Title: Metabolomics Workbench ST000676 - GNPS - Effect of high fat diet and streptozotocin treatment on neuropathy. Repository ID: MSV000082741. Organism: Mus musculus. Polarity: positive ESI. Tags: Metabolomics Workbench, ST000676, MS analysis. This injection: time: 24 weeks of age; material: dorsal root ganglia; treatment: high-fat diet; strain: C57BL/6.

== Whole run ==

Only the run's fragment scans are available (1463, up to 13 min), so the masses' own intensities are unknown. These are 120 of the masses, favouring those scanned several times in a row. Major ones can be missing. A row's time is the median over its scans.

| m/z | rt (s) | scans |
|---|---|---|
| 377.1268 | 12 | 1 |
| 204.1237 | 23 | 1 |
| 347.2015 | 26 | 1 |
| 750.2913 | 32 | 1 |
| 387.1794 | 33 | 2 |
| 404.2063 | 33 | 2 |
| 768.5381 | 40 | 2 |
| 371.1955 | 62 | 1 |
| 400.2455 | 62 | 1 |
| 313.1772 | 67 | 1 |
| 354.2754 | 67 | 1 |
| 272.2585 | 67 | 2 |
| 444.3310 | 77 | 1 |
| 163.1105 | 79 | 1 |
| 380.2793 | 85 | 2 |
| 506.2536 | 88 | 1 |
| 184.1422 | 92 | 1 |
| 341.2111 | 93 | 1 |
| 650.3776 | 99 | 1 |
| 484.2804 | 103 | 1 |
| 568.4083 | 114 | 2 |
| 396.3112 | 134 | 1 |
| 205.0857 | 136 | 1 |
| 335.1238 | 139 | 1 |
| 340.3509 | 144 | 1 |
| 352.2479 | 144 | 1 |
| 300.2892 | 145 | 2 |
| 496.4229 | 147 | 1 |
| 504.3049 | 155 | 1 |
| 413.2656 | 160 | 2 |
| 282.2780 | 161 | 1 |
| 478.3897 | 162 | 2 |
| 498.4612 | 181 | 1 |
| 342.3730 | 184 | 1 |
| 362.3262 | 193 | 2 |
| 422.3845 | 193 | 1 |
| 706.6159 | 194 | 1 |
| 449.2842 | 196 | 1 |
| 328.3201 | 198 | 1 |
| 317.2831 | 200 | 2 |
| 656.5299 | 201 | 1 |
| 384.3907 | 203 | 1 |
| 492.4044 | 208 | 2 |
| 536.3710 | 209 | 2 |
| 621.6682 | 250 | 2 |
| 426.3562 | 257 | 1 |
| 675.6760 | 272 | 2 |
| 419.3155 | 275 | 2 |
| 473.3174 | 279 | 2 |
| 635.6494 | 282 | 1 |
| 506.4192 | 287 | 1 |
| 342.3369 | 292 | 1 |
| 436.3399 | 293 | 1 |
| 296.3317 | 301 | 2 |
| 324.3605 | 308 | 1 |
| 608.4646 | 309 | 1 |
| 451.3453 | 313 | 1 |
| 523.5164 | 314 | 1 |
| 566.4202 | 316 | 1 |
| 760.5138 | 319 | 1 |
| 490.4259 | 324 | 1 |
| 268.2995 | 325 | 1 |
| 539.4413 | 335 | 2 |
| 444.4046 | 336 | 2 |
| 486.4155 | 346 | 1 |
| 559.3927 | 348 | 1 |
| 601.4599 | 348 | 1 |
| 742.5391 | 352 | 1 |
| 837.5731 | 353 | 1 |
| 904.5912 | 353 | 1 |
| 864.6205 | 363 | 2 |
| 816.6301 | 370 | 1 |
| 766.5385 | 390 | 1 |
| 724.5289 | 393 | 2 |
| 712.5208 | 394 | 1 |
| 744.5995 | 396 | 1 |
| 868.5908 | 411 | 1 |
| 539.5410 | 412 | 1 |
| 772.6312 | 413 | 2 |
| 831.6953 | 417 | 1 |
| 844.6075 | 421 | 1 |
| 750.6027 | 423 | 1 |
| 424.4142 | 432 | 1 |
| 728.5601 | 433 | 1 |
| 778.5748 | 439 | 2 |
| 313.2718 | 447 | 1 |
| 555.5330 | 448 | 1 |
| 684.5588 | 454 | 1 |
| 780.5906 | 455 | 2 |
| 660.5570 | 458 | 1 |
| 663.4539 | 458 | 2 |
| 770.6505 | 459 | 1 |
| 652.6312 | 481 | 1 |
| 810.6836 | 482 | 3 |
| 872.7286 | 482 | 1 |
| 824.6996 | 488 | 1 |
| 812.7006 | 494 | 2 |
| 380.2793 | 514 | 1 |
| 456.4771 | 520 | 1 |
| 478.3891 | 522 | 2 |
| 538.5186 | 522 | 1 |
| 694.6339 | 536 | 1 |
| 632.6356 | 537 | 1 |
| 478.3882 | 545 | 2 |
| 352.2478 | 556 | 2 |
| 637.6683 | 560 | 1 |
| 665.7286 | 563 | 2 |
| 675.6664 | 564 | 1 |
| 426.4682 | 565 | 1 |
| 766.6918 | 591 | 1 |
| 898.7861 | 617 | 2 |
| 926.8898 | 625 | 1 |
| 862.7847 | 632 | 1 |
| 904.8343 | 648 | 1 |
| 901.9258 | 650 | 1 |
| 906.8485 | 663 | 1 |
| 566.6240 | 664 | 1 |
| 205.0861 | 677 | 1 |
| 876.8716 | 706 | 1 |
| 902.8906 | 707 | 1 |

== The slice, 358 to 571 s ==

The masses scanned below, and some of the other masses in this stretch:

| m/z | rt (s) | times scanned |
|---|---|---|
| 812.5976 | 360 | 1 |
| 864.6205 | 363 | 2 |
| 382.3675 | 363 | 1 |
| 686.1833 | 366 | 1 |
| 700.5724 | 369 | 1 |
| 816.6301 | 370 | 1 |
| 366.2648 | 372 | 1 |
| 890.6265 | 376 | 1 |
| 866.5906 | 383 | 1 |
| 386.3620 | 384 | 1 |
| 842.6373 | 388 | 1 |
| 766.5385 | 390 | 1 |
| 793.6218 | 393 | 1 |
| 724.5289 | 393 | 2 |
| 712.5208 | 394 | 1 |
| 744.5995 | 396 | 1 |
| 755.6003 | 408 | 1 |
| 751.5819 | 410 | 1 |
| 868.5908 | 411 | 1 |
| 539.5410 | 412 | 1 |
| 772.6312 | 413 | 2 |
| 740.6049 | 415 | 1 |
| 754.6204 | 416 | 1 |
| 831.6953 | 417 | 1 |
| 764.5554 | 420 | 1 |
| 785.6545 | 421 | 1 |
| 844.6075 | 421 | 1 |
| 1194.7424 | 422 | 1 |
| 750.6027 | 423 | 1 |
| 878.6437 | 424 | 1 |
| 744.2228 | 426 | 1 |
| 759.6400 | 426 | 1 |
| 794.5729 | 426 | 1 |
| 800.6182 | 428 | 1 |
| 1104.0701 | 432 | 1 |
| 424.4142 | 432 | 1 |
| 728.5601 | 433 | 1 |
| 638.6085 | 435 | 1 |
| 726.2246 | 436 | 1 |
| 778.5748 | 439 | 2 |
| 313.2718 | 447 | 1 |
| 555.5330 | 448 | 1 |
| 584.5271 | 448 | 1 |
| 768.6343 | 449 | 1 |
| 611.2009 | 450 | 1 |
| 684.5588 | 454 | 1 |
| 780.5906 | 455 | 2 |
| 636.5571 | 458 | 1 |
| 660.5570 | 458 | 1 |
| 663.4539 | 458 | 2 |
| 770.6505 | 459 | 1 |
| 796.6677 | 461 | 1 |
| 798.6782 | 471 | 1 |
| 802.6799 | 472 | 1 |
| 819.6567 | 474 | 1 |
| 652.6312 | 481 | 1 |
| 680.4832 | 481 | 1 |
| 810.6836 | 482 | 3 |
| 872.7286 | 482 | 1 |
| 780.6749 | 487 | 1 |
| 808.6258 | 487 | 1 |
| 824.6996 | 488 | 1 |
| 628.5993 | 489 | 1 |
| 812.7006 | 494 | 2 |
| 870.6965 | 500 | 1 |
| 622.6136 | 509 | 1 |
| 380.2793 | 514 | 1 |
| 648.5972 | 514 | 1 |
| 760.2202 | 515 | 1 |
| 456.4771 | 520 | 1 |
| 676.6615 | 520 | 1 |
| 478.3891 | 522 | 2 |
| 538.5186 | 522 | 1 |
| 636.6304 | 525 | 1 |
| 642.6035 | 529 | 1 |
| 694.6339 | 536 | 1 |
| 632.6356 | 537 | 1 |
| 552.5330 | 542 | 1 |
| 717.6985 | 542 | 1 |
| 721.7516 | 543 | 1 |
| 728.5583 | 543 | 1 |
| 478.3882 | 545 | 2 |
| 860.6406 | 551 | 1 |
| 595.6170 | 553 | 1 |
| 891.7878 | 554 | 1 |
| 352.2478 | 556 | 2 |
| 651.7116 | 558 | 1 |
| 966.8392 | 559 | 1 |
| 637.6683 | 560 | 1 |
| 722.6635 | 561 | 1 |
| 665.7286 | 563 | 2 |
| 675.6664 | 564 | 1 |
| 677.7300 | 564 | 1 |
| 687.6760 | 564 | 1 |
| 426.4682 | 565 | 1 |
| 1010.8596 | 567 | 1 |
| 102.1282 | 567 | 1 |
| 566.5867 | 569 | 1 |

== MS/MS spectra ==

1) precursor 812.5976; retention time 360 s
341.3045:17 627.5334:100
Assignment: Ion formula probably C46H85NO8P+. The selected precursor is its M+2 isotope peak.

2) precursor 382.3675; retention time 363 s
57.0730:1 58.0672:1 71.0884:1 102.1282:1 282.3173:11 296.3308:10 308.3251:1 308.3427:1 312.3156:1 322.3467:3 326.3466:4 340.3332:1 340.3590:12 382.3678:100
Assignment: Composition C24H48NO2+; not identified further.
Assigned peaks:
  382.3678 C24H48NO2+ (precursor)
  340.3590 C22H46NO+ (C2H2O lost)
  322.3467 C22H44N+ (C2H4O2 lost)
  296.3308 C20H42N+ (C4H6O2 lost)
  282.3173 C19H40N+
  102.1282 C6H16N+

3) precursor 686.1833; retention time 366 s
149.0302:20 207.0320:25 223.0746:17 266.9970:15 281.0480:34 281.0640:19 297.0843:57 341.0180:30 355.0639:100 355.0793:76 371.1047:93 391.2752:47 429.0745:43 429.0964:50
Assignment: Reads as siloxane background ion. This scan alone may not settle the call.

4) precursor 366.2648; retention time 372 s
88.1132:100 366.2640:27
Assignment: Ion formula probably C21H36NO4+. This scan alone may not settle the call.

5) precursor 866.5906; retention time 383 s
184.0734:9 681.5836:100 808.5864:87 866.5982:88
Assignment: PS 42:5, C48H84NO10P, [M+H]+; phosphatidylserine by its class-specific fragments. Only the total of carbons and double bonds is known.
Assigned peaks:
  866.5982 C48H85NO10P+ (precursor)
  808.5864 C46H83NO8P+ (C2H2O2 lost)

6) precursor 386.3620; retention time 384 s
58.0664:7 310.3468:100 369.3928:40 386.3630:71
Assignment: Composition C23H48NO3+; not identified further.
Assigned peaks:
  386.3630 C23H48NO3+ (precursor)
  310.3468 C21H44N+ (C2H4O3 lost)

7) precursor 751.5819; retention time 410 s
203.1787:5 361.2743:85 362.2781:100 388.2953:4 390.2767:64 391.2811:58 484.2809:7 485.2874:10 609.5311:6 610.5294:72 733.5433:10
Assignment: Tentative formulas, best first: C43H79N2O8+, score 0.09.

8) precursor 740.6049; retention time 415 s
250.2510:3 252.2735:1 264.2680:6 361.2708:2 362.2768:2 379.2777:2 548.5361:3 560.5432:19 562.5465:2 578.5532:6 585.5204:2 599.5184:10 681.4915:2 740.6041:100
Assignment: Lipid: HexCer 37:2;O2 (C43H81NO8, [M+H]+). Only the total of carbons and double bonds is known.
Assigned peaks:
  740.6041 C43H82NO8+ (precursor)
  578.5532 C37H72NO3+
  560.5432 C37H70NO2+
  548.5361 C36H70NO2+
  264.2680 C18H34N+

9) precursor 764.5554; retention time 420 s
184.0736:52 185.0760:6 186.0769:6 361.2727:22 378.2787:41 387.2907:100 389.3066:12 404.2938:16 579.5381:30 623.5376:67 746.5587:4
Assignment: Composition C44H79NO7P+; not identified further.
Assigned peaks:
  389.3066 C25H41O3+
  387.2907 C25H39O3+
  361.2727 C23H37O3+
  184.0736 C5H15NO4P+

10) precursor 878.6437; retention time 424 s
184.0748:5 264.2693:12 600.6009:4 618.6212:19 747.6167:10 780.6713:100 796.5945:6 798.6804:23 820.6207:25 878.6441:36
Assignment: Likely formula C47H91NO11S ([M+H]+, ion C47H92NO11S+).
Assigned peaks:
  878.6441 C47H92NO11S+ (precursor)
  798.6804 C47H92NO8+ (SO3 lost)
  780.6713 C47H90NO7+ (H2O4S lost)
  618.6212 C41H80NO2+
  264.2693 C18H34N+
  184.0748 C12H10NO+

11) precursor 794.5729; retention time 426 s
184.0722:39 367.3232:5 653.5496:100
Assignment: Composition C45H81NO8P+; not identified further.
Assigned peaks:
  653.5496 C43H73O4+
  184.0722 C5H15NO4P+

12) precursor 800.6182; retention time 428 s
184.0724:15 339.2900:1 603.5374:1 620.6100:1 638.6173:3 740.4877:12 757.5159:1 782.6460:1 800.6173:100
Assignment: Composition C45H87NO8P+; not identified further.
Assigned peaks:
  800.6173 C45H87NO8P+ (precursor)
  339.2900 C21H39O3+
  184.0724 C5H15NO4P+

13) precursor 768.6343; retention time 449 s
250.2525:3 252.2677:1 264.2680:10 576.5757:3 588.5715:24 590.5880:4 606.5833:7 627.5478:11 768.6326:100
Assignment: HexCer 18:1;O2/21:1, C45H85NO8, [M+H]+; hexosylceramide by its class-specific fragments. Double-bond positions are not determined.
Assigned peaks:
  768.6326 C45H86NO8+ (precursor)
  606.5833 C39H76NO3+
  590.5880 C39H76NO2+
  588.5715 C39H74NO2+
  264.2680 C18H34N+
  252.2677 C17H34N+
  250.2525 C17H32N+

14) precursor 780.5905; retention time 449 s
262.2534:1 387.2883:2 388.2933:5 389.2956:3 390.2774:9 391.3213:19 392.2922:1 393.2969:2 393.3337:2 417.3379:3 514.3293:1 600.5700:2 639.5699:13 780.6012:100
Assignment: Likely formula C45H82NO7P ([M+H]+, ion C45H83NO7P+). Likely class: Glycerophospholipids. This scan alone may not settle the call.
Assigned peaks:
  639.5699 C43H75O3+
  600.5700 C40H74NO2+
  514.3293 C27H49NO6P+
  417.3379 C27H45O3+
  393.3337 C25H45O3+
  391.3213 C25H43O3+
  387.2883 C25H39O3+
  262.2534 C18H32N+

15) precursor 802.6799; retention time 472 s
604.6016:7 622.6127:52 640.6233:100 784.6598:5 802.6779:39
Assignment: Composition C46H92NO9+; not identified further. Likely class: Sphingolipids.
Assigned peaks:
  802.6779 C46H92NO9+ (precursor)
  640.6233 C40H82NO4+
  622.6127 C40H80NO3+
  604.6016 C40H78NO2+

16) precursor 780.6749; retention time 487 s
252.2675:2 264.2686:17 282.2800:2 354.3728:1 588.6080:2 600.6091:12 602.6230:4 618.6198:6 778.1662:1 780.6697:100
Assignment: Composition C47H90NO7+; not identified further.
Assigned peaks:
  780.6697 C47H90NO7+ (precursor)
  618.6198 C41H80NO2+
  602.6230 C41H80NO+
  600.6091 C41H78NO+
  588.6080 C40H78NO+
  354.3728 C23H48NO+
  282.2800 C18H36NO+
  264.2686 C18H34N+
  252.2675 C17H34N+

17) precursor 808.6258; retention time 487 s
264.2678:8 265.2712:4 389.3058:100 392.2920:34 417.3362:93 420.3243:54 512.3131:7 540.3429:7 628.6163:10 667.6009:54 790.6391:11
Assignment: A weak lead: PE O-42:5, C47H86NO7P, [M+H]+.
Assigned peaks:
  667.6009 C45H79O3+
  540.3429 C29H51NO6P+
  512.3131 C27H47NO6P+
  417.3362 C27H45O3+
  389.3058 C25H41O3+
  264.2678 C18H34N+

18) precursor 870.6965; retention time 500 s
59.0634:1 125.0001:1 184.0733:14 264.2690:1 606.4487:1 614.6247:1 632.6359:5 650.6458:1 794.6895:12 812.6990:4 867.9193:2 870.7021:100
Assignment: [M+H]+ of PC 42:2, C50H96NO8P (rule-based lipid annotation).
Assigned peaks:
  870.7021 C50H97NO8P+ (precursor)
  650.6458 C42H84NO3+
  632.6359 C42H82NO2+
  614.6247 C42H80NO+
  606.4487 C32H65NO7P+
  264.2690 C18H34N+
  184.0733 C5H15NO4P+
  125.0001 C2H6O4P+

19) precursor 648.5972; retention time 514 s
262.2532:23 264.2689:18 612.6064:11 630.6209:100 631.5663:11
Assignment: Ion formula probably C41H78NO4+. This scan alone may not settle the call. Much of the strong signal is not assigned to this ion.

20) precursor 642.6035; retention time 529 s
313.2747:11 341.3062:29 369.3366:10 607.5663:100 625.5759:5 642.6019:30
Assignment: diacylglycerol; DG 36:0; C39H76O5; [M+NH4]+. Sum composition; the individual chains are not resolved.
Assigned peaks:
  642.6019 C39H80NO5+ (precursor)
  625.5759 C39H77O5+ (NH3 lost)
  607.5663 C39H75O4+ (H2O + NH3 lost)
  369.3366 C23H45O3+
  341.3062 C21H41O3+
  313.2747 C19H37O3+

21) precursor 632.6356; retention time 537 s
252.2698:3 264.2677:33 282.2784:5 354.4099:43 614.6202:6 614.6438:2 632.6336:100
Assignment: ceramide; Cer 18:1;O2/24:0; C42H83NO3; [M+H-H2O]+.
Assigned peaks:
  632.6336 C42H82NO2+ (precursor)
  614.6202 C42H80NO+ (H2O lost)
  354.4099 C24H52N+
  282.2784 C18H36NO+
  264.2677 C18H34N+
  252.2698 C17H34N+

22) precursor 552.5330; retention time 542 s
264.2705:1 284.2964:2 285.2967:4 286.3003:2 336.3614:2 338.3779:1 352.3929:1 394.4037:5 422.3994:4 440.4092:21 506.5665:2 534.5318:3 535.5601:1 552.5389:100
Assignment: Composition C35H70NO3+; not identified further.
Assigned peaks:
  552.5389 C35H70NO3+ (precursor)
  440.4092 C27H54NO3+
  422.3994 C27H52NO2+
  394.4037 C26H52NO+
  352.3929 C24H50N+
  338.3779 C23H48N+
  336.3614 C23H46N+
  284.2964 C18H38NO+

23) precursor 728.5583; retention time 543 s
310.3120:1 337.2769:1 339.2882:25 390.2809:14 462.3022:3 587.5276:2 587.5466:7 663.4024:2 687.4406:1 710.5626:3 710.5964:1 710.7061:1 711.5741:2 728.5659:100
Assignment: C41H78NO7P, [M+H]+: PE O-36:3 or an isomer (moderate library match).
Assigned peaks:
  728.5659 C41H79NO7P+ (precursor)
  390.2809 C27H36NO+
  339.2882 C21H39O3+

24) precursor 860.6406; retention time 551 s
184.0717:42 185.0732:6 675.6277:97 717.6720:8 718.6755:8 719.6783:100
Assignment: [M+H]+ of PS 41:1, C47H90NO10P (rule-based lipid annotation).
Assigned peaks:
  718.6755 C46H88NO4+
  675.6277 C44H83O4+

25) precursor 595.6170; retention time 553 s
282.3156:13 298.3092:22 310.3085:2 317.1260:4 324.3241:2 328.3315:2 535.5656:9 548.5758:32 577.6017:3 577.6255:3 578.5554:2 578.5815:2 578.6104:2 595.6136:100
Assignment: Ion formula probably C38H79N2O2+.
Assigned peaks:
  595.6136 C38H79N2O2+ (precursor)
  577.6017 C38H77N2O+ (H2O lost)
  548.5758 C37H74NO+ (CH5NO lost)
  324.3241 C21H42NO+
  310.3085 C20H40NO+
  298.3092 C19H40NO+
  282.3156 C19H40N+

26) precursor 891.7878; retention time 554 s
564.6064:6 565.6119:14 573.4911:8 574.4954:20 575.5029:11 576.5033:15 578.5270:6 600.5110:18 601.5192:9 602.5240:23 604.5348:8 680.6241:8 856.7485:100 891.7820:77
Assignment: Ion formula probably C55H104NO7+.

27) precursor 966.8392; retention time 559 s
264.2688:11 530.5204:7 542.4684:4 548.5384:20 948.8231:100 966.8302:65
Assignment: Likely formula C58H111NO9 ([M+H]+, ion C58H112NO9+).
Candidates for C58H111NO9 [M+H]+, with the chance of each:
  CCCCCCCCCCCCCC=CC(O)C(COC1OC(CO)C(O)C(O)C1OC(=O)CCCCCCCCCCCCCCC)NC(=O)CCCCCCCCCCCCCCCCC (in silico) 0.17
  CCCCCCCCCCCCCC=CC(O)C(COC1OC(COC(=O)CCCCCCCCCCCCCCC)C(O)C(O)C1O)NC(=O)CCCCCCCCCCCCCCCCC (in silico) 0.03
  something else 0.80
Assigned peaks:
  966.8302 C58H112NO9+ (precursor)
  948.8231 C58H110NO8+ (H2O lost)
  548.5384 C36H70NO2+
  264.2688 C18H34N+

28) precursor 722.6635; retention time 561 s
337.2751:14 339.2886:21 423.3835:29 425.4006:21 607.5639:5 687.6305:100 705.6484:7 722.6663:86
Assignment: Fragments are those of a diacylglycerol. Mass fits DG 42:2, C45H84O5, as [M+NH4]+.
Assigned peaks:
  722.6663 C45H88NO5+ (precursor)
  687.6305 C45H83O4+ (H2O + NH3 lost)
  607.5639 C39H75O4+
  425.4006 C27H53O3+
  423.3835 C27H51O3+
  339.2886 C21H39O3+
  337.2751 C21H37O3+

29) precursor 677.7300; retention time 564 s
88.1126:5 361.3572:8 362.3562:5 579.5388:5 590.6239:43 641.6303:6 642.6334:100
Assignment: Reads as inorganic or metal-containing ion.

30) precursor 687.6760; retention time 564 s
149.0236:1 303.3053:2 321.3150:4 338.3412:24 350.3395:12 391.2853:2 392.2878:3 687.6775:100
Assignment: Ion formula probably C45H87N2O2+.
Assigned peaks:
  687.6775 C45H87N2O2+ (precursor)
  350.3395 C23H44NO+
  338.3412 C22H44NO+
  321.3150 C22H41O+
  303.3053 C22H39+

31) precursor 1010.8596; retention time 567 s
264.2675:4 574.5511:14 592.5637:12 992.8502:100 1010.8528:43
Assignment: Likely formula C60H115NO10 ([M+H]+, ion C60H116NO10+).
Candidates for C60H115NO10 [M+H]+, with the chance of each:
  CCCCCCCCCCCCCC=CC(O)C(COC1OC(CO)C(O)C(O)C1OC(=O)CCCCCCCCCCCCCCC)NC(=O)C(O)CCCCCCCCCCCCCCCCCC 0.27
  CCCCCCCCCCCC=CC(O)C(COC1OC(CO)C(O)C(O)C1OC(=O)CCCCCCCCCCCCCCC)NC(=O)C(O)CCCCCCCCCCCCCCCCCCCC 0.03
  something else 0.70
Assigned peaks:
  1010.8528 C60H116NO10+ (precursor)
  992.8502 C60H114NO9+ (H2O lost)
  592.5637 C38H74NO3+
  264.2675 C18H34N+

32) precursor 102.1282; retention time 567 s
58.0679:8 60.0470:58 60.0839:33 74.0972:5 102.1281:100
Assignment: Ion formula probably C6H16N+. May be an in-source fragment.

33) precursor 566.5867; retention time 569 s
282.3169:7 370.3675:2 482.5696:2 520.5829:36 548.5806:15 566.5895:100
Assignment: Likely formula C37H75NO2 ([M+H]+, ion C37H76NO2+).
Assigned peaks:
  566.5895 C37H76NO2+ (precursor)
  520.5829 C36H74N+ (CH2O2 lost)
  370.3675 C23H48NO2+
  282.3169 C19H40N+

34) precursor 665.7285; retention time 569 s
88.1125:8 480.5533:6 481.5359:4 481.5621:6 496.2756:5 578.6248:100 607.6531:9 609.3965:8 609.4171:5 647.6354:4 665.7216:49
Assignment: Small ions: 88.1125 C5H14N+. Tentative formulas, best first: C44H93N2O+, score 0.21.

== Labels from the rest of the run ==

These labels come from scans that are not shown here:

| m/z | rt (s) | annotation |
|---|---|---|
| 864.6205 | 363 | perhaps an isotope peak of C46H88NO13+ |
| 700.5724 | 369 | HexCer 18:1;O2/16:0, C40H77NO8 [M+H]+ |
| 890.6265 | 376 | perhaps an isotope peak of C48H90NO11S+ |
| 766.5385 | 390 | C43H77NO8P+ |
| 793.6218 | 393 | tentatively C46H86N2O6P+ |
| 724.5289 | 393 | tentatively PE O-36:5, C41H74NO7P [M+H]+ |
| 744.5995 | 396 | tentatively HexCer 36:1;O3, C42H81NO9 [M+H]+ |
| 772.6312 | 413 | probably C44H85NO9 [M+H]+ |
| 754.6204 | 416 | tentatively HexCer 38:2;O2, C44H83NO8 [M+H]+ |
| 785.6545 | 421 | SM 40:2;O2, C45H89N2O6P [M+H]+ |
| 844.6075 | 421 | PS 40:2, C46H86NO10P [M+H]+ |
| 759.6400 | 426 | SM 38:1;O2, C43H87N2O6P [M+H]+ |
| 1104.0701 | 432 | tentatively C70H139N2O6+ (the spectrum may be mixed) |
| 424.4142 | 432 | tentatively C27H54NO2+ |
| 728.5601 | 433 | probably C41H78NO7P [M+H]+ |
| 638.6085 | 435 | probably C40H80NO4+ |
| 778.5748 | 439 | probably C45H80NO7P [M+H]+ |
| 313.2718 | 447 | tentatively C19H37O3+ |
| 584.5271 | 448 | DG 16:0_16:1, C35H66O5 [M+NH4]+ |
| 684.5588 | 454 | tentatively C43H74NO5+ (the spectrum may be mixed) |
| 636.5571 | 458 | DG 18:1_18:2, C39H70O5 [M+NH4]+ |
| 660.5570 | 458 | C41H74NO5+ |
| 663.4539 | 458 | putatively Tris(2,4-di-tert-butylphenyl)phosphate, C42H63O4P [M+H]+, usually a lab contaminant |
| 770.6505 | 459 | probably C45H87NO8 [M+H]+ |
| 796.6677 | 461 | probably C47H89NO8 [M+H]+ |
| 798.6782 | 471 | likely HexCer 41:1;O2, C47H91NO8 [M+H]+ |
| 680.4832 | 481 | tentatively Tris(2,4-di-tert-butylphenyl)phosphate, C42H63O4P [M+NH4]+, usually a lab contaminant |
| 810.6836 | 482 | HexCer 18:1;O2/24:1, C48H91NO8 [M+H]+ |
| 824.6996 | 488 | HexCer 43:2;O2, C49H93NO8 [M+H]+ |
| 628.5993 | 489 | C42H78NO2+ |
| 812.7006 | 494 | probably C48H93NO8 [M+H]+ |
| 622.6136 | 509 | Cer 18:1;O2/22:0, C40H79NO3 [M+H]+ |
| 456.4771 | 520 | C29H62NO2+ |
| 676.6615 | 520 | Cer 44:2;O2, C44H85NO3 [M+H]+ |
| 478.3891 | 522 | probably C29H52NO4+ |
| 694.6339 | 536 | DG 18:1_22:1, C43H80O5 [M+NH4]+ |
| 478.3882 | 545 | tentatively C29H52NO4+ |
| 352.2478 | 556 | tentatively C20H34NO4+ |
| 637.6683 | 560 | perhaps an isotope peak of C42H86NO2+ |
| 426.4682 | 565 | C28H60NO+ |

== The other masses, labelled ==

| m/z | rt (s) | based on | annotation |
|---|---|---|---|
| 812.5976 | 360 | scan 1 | perhaps an isotope peak of C46H85NO8P+ |
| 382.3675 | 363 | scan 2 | C24H48NO2+ |
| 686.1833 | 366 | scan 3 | probably a siloxane background ion |
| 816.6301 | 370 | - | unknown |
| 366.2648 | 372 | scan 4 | tentatively C21H36NO4+ |
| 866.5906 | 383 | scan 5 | PS 42:5, C48H84NO10P [M+H]+ |
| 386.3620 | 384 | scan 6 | C23H48NO3+ |
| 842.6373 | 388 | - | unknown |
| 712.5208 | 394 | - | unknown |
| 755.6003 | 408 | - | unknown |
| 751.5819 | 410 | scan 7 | unknown |
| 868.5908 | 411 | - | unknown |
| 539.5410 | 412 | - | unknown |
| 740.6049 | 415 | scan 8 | HexCer 37:2;O2, C43H81NO8 [M+H]+ |
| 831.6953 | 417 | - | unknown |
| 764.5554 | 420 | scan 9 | C44H79NO7P+ |
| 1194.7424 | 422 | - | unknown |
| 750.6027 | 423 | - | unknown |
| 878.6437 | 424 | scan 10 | probably C47H91NO11S [M+H]+ |
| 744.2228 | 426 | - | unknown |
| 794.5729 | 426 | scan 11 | C45H81NO8P+ |
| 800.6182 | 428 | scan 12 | C45H87NO8P+ |
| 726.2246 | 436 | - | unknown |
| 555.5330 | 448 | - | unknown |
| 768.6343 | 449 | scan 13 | HexCer 18:1;O2/21:1, C45H85NO8 [M+H]+ |
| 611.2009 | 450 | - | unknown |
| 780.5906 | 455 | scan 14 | probably C45H82NO7P [M+H]+ |
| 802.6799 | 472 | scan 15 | C46H92NO9+ |
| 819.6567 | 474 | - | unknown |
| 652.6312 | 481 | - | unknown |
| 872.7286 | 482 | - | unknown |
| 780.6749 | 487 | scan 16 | C47H90NO7+ |
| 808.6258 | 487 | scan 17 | tentatively PE O-42:5, C47H86NO7P [M+H]+ |
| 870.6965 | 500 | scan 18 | PC 42:2, C50H96NO8P [M+H]+ |
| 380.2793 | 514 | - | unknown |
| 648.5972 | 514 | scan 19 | tentatively C41H78NO4+ (the spectrum may be mixed) |
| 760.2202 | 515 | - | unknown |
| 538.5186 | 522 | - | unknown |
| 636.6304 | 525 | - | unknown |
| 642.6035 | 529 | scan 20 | DG 36:0, C39H76O5 [M+NH4]+ |
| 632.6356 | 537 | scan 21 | Cer 18:1;O2/24:0, C42H83NO3 [M+H-H2O]+ |
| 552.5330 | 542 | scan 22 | C35H70NO3+ |
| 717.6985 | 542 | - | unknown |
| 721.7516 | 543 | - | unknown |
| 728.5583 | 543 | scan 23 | tentatively PE O-36:3 or an isomer, C41H78NO7P [M+H]+ |
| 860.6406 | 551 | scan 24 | PS 41:1, C47H90NO10P [M+H]+ |
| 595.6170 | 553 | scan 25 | tentatively C38H79N2O2+ |
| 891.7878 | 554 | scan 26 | perhaps an isotope peak of C55H104NO7+ |
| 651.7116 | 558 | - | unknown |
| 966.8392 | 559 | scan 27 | probably C58H111NO9 [M+H]+ |
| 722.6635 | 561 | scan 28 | DG 42:2, C45H84O5 [M+NH4]+ |
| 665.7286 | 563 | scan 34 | unknown |
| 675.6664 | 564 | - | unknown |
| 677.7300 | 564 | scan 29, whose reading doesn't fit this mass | unknown |
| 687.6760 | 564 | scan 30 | tentatively C45H87N2O2+ |
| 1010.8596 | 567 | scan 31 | probably C60H115NO10 [M+H]+ |
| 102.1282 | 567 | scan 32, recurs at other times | tentatively C6H16N+ (perhaps background, or a peak's tail) |
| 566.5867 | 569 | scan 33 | probably C37H75NO2 [M+H]+ |